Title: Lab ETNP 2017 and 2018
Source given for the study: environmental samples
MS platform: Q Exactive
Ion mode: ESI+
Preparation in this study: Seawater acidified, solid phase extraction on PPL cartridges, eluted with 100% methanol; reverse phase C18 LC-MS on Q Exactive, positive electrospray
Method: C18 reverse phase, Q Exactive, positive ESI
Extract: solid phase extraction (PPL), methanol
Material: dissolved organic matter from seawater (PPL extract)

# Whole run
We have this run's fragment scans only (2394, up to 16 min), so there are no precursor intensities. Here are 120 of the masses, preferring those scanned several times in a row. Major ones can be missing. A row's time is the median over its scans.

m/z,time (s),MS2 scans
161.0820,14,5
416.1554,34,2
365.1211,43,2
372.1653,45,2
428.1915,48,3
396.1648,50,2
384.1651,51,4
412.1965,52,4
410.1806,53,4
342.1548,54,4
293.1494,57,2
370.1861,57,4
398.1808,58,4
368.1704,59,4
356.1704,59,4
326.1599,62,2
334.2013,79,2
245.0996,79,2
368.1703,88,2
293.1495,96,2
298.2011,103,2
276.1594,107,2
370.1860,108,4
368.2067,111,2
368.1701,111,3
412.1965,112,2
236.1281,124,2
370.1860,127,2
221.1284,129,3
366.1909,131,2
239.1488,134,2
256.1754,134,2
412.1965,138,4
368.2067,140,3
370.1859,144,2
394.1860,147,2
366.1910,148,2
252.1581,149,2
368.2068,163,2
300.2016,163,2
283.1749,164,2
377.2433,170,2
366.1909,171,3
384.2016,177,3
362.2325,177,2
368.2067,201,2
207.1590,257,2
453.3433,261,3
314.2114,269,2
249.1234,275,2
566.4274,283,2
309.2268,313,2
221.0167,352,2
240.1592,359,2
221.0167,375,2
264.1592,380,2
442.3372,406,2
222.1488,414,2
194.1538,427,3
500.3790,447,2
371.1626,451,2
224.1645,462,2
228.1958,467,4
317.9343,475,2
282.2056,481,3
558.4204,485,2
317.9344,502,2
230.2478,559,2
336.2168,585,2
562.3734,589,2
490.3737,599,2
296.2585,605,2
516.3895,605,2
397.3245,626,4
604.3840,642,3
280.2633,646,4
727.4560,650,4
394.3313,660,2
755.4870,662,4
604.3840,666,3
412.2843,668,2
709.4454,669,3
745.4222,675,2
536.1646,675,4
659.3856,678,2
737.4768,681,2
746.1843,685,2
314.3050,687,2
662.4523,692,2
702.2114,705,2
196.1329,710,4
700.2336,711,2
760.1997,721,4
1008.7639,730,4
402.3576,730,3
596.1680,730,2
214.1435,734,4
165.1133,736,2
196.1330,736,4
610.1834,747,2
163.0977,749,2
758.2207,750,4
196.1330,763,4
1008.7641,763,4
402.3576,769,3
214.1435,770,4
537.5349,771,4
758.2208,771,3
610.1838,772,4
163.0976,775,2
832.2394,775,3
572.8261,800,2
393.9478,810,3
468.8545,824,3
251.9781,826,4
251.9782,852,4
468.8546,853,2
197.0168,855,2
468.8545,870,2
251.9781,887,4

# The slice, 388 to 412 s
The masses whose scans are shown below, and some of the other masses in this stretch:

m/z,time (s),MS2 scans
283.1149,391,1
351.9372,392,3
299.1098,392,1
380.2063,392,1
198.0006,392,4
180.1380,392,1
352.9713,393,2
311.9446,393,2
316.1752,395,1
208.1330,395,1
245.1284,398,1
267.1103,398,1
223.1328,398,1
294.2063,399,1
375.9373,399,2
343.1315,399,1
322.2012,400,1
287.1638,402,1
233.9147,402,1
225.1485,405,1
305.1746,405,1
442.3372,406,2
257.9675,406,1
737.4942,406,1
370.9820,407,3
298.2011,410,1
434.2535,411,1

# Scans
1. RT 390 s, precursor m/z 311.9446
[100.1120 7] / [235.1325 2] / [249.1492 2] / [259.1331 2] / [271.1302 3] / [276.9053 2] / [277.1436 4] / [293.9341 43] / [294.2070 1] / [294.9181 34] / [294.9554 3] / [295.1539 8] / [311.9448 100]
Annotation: Reads as inorganic or metal-containing ion. This scan alone may not settle the call.

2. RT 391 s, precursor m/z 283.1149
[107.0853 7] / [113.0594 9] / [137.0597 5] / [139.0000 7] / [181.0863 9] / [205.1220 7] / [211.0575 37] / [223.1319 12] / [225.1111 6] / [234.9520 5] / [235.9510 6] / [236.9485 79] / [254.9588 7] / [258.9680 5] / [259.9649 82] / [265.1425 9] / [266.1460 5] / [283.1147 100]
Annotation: Best ion formula, uncertain: C12H20NaO6+. Another ion of the same compound would help confirm this.

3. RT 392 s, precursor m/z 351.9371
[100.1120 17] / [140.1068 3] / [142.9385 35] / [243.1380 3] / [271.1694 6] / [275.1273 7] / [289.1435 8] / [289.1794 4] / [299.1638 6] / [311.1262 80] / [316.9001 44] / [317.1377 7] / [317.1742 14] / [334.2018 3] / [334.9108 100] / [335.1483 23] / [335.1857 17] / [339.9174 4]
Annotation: Mass differences fit NH3 to 334.9108, H2O + NH3 to 316.9001. Low-mass fragments fit 100.1120 C6H14N+.

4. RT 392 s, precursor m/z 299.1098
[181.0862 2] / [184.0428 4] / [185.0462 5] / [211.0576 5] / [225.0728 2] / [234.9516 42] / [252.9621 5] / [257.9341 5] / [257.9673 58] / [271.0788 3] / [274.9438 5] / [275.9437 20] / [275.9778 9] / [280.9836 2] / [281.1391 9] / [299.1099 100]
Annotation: Best ion formula, uncertain: C12H20NaO7+. This spectrum alone may not be enough to confirm it. Much of the strong signal is not assigned to this ion.

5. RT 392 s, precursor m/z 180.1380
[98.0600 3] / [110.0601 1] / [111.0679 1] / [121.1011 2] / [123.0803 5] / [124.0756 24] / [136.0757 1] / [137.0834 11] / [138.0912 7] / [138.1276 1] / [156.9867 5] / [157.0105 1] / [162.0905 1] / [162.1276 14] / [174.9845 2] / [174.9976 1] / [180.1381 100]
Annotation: Composition C11H18NO+; not identified further.
Peaks: 98.0600 = C5H8NO+ loss of C6H10; 110.0601 = C6H8NO+ loss of C5H10; 121.1011 = C9H13+ loss of C2H5NO; 123.0803 = C8H11O+ loss of C3H7N; 124.0756 = C7H10NO+ loss of C4H8; 137.0834 = C8H11NO+•; 138.0912 = C8H12NO+ loss of C3H6; 162.1276 = C11H16N+ loss of H2O; 180.1381 = C11H18NO+ (precursor)

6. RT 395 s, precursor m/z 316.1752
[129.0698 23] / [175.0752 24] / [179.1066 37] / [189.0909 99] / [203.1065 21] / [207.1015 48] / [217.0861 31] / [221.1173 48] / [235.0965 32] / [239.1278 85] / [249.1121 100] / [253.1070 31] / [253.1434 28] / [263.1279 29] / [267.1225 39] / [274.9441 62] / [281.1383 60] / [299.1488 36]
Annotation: Ion C15H26NO6+, likely [M+NH4]+ of C15H22O6; structure open.
Peaks: 129.0698 = C10H9+; 179.1066 = C11H15O2+; 189.0909 = C12H13O2+; 203.1065 = C13H15O2+; 207.1015 = C12H15O3+; 217.0861 = C13H13O3+; 221.1173 = C13H17O3+; 235.0965 = C13H15O4+; 239.1278 = C13H19O4+ loss of C2H7NO2; 249.1121 = C14H17O4+; 253.1070 = C13H17O5+; 253.1434 = C14H21O4+ loss of CH5NO2; 263.1279 = C15H19O4+ loss of 2 H2O + NH3; 267.1225 = C14H19O5+; 281.1383 = C15H21O5+ loss of H2O + NH3; 299.1488 = C15H23O6+ loss of NH3

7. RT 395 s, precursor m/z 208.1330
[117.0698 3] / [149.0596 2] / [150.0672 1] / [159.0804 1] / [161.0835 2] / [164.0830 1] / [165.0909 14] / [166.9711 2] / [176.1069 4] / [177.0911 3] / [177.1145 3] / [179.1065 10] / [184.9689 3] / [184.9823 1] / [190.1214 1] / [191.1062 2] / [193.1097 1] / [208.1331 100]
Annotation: Composition C12H18NO2+; not identified further. Class: Tetrahydroisoquinolines.
Peaks: 117.0698 = C9H9+ loss of C3H9NO2; 149.0596 = C9H9O2+ loss of C3H9N; 159.0804 = C11H11O+; 161.0835 = C10H11NO+•; 165.0909 = C10H13O2+ loss of C2H5N; 176.1069 = C11H14NO+ loss of CH4O; 177.0911 = C11H13O2+ loss of CH5N; 179.1065 = C11H15O2+ loss of CH3N; 191.1062 = C12H15O2+ loss of NH3; 193.1097 = C11H15NO2+•; 208.1331 = C12H18NO2+ (precursor)

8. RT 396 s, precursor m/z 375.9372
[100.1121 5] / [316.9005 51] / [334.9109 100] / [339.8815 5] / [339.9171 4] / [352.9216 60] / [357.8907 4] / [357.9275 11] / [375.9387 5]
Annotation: Reads as inorganic or metal-containing ion.

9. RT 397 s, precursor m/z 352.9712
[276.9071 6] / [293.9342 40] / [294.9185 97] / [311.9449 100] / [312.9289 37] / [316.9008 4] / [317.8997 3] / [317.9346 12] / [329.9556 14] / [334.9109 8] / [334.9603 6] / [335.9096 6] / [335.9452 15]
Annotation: Reads as inorganic or metal-containing ion.

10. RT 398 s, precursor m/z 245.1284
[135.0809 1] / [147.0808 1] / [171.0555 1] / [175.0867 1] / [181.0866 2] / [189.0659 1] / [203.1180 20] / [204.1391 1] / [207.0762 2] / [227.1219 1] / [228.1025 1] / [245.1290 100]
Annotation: Composition C14H17N2O2+; not identified further.
Peaks: 147.0808 = C10H11O+ loss of C4H6N2O; 171.0555 = C10H7N2O+ loss of C4H10O; 175.0867 = C10H11N2O+ loss of C4H6O; 189.0659 = C10H9N2O2+ loss of C4H8; 203.1180 = C12H15N2O+ loss of C2H2O; 228.1025 = C14H14NO2+ loss of NH3; 245.1290 = C14H17N2O2+ (precursor)

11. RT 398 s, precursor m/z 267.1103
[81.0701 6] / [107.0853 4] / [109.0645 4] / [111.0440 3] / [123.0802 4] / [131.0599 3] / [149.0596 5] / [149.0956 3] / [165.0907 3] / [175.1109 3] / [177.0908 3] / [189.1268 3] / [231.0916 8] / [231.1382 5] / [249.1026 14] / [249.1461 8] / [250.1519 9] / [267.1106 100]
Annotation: Ion C14H16N2NaO2+, likely [M+Na]+ of C14H16N2O2; structure open. Another ion of the same compound would help confirm this.
Peaks: 81.0701 = C6H9+; 107.0853 = C8H11+; 109.0645 = C7H9O+; 111.0440 = C6H7O2+; 123.0802 = C8H11O+; 131.0599 = C8H7N2+; 149.0596 = C9H9O2+; 149.0956 = C10H13O+; 165.0907 = C10H13O2+; 175.1109 = C12H15O+ loss of C2HN2NaO; 177.0908 = C11H13O2+ loss of C3H3N2Na; 267.1106 = C14H16N2NaO2+ (precursor)

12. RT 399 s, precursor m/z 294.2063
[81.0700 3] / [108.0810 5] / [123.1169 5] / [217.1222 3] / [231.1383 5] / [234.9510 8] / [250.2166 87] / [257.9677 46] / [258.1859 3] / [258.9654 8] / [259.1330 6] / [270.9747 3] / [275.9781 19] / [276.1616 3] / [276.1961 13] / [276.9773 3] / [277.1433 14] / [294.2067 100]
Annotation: Composition C17H28NO3+; not identified further.
Peaks: 108.0810 = C7H10N+; 123.1169 = C9H15+; 231.1383 = C15H19O2+; 250.2166 = C16H28NO+ loss of CO2; 276.1961 = C17H26NO2+ loss of H2O; 294.2067 = C17H28NO3+ (precursor)

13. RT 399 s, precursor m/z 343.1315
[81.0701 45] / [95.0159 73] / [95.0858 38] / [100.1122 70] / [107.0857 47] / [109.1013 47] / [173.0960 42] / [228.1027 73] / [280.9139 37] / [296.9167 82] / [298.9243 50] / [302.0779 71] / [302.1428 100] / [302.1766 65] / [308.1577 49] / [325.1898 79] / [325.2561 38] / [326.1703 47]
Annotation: Low-mass fragments fit 109.1013 C8H13+, 107.0857 C8H11+, 100.1122 C6H14N+, 95.0858 C7H11+, 81.0701 C6H9+.

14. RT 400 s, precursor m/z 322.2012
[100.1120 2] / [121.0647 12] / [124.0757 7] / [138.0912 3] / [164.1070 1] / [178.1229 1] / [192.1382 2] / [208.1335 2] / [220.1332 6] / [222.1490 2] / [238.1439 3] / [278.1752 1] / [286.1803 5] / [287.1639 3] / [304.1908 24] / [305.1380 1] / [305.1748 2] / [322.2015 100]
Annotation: Composition C18H28NO4+; not identified further.
Peaks: 100.1120 = C6H14N+; 121.0647 = C8H9O+; 124.0757 = C7H10NO+; 138.0912 = C8H12NO+; 164.1070 = C10H14NO+; 178.1229 = C11H16NO+; 192.1382 = C12H18NO+; 208.1335 = C12H18NO2+; 220.1332 = C13H18NO2+; 222.1490 = C13H20NO2+; 238.1439 = C13H20NO3+ loss of C5H8O; 278.1752 = C16H24NO3+ loss of C2H4O; 286.1803 = C18H24NO2+ loss of 2 H2O; 287.1639 = C18H23O3+ loss of H2O + NH3; 304.1908 = C18H26NO3+ loss of H2O; 305.1748 = C18H25O4+ loss of NH3; 322.2015 = C18H28NO4+ (precursor)

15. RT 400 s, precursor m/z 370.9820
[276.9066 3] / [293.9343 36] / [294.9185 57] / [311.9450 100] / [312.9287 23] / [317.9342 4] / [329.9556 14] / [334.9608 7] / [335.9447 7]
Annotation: Reads as inorganic or metal-containing ion.

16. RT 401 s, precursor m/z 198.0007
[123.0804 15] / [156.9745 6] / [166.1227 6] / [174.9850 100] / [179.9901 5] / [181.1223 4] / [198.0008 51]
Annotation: Reads as metal adduct ion.

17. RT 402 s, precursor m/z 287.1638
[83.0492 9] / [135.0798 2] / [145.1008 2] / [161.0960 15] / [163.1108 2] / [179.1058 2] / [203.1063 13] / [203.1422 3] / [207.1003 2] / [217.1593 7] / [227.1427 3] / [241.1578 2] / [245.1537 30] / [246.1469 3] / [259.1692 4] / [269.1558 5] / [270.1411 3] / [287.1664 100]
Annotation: Ranked ion formulas (unconfirmed): C18H23O3+ 0.95. Under C18H23O3+: peaks explained: 259.1692 C17H23O2+, 245.1537 C16H21O2+, 241.1578 C17H21O+, 227.1427 C16H19O+, 217.1593 C15H21O+, 203.1422 C14H19O+, 203.1063 C13H15O2+, 179.1058 C11H15O2+, 163.1108 C11H15O+, 161.0960 C11H13O+, 145.1008 C11H13+, 135.0798 C9H11O+, 83.0492 C5H7O+. Mass differences fit CO to 259.1692, C2H2O to 245.1537, C2H4O2 to 227.1427.

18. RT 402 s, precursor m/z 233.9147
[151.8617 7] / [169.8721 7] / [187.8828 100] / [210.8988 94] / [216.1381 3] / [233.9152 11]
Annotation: Reads as inorganic or metal-containing ion.

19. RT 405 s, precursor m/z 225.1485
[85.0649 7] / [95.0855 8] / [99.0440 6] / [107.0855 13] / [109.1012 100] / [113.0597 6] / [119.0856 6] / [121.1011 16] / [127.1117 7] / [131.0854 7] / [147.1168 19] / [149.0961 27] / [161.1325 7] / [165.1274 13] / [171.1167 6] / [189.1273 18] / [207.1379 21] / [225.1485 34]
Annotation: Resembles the [M+H]+ spectrum of 7-methylidene-10-oxo-4-propan-2-ylundec-5-enoic acid (C=C(C=CC(CCC(=O)O)C(C)C)CCC(C)=O, m/z 253.1798); the precursor differs by -C2H4. Ion C13H21O3+, neutral C13H20O3. Treat the relationship as a lead only.
Peaks: 85.0649 = C5H9O+; 95.0855 = C7H11+; 99.0440 = C5H7O2+; 107.0855 = C8H11+; 109.1012 = C8H13+; 113.0597 = C6H9O2+; 119.0856 = C9H11+; 121.1011 = C9H13+; 127.1117 = C8H15O+ loss of C5H6O2; 131.0854 = C10H11+; 147.1168 = C11H15+ loss of C2H6O3; 149.0961 = C10H13O+ loss of C3H8O2; 161.1325 = C12H17+ loss of CH2O2 + H2O; 165.1274 = C11H17O+ loss of C2H4O2; 171.1167 = C13H15+ loss of 3 H2O; 189.1273 = C13H17O+ loss of 2 H2O; 207.1379 = C13H19O2+ loss of H2O; 225.1485 = C13H21O3+ (precursor)

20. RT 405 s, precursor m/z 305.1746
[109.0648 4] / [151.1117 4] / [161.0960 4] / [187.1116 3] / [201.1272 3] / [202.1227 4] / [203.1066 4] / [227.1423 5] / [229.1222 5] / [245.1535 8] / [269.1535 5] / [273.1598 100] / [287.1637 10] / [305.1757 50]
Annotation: Composition C18H25O4+; not identified further. Much of the strong signal is not assigned to this ion.

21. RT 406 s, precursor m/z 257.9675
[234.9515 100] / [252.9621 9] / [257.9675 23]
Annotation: Reads as inorganic or metal-containing ion.

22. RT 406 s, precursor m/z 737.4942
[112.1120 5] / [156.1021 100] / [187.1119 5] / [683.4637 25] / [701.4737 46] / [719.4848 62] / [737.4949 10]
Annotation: Best ion formula, uncertain: C40H69N2O10+.
Peaks: 112.1120 = C7H14N+; 156.1021 = C8H14NO2+; 187.1119 = C13H15O+; 683.4637 = C40H63N2O7+ loss of 3 H2O; 701.4737 = C40H65N2O8+ loss of 2 H2O; 719.4848 = C40H67N2O9+ loss of H2O; 737.4949 = C40H69N2O10+ (precursor)

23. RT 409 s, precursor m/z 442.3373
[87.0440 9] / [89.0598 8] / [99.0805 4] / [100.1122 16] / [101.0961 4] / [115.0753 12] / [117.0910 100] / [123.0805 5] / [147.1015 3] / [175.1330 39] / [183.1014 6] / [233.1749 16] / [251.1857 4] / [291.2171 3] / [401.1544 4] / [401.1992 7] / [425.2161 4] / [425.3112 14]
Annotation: [M+NH4]+ of C21H44O8, probably PPG (7), CC(O)COC(C)COC(C)COC(C)COC(C)COC(C)COC(C)CO.
Ranked candidates for C21H44O8 [M+NH4]+: PPG (7), CC(O)COC(C)COC(C)COC(C)COC(C)COC(C)COC(C)CO: 73%; CC(O)COCC(C)OCC(C)OCC(C)OCC(C)OCC(C)OCC(C)O: 4%; none of these: 23%
Peaks: 87.0440 = C4H7O2+; 89.0598 = C4H9O2+; 115.0753 = C6H11O2+; 117.0910 = C6H13O2+; 123.0805 = C8H11O+; 175.1330 = C9H19O3+; 183.1014 = C10H15O3+; 233.1749 = C12H25O4+; 425.3112 = C21H45O8+ loss of NH3

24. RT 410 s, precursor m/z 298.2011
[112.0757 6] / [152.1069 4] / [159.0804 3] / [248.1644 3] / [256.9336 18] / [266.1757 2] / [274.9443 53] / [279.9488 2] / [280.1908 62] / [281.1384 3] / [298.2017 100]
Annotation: Ion C16H28NO4+, likely [M+H]+ of C16H27NO4; structure open.

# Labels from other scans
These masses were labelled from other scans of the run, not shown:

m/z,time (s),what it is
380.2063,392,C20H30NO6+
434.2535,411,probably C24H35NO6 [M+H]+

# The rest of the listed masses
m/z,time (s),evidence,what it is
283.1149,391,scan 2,tentatively C12H20NaO6+
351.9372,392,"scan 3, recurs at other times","unknown (perhaps background, or a peak's tail)"
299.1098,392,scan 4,tentatively C12H20NaO7+ (the spectrum may be mixed)
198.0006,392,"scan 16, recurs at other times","probably a metal adduct ion (perhaps background, or a peak's tail)"
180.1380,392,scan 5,C11H18NO+
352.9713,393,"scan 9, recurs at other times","probably an inorganic or metal-containing ion (perhaps background, or a peak's tail)"
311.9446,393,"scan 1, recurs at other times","probably an inorganic or metal-containing ion (perhaps background, or a peak's tail)"
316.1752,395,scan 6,probably C15H22O6 [M+NH4]+
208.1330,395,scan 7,C12H18NO2+
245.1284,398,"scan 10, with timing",probably [M+H]+ of the molecule that gives 267.1103 (C14H16N2O2)
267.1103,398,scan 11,probably C14H16N2O2 [M+Na]+
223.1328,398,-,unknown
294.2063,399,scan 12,C17H28NO3+
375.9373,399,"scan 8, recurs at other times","probably an inorganic or metal-containing ion (perhaps background, or a peak's tail)"
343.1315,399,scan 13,unknown
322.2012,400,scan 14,C18H28NO4+
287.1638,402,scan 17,unknown
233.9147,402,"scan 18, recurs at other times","probably an inorganic or metal-containing ion (perhaps background, or a peak's tail)"
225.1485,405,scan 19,probably C13H20O3 [M+H]+
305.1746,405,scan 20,probably C18H25O4+ (the spectrum may be mixed)
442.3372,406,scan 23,"likely PPG (7), C21H44O8 [M+NH4]+, usually a lab contaminant"
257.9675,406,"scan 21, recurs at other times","probably an inorganic or metal-containing ion (perhaps background, or a peak's tail)"
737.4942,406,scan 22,tentatively C40H69N2O10+
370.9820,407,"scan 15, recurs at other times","probably an inorganic or metal-containing ion (perhaps background, or a peak's tail)"
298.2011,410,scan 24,probably C16H27NO4 [M+H]+

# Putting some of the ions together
- At 398 s, 2 masses probably come from one molecule, C14H16N2O2: 267.1103 [M+Na]+ and 245.1284 [M+H]+.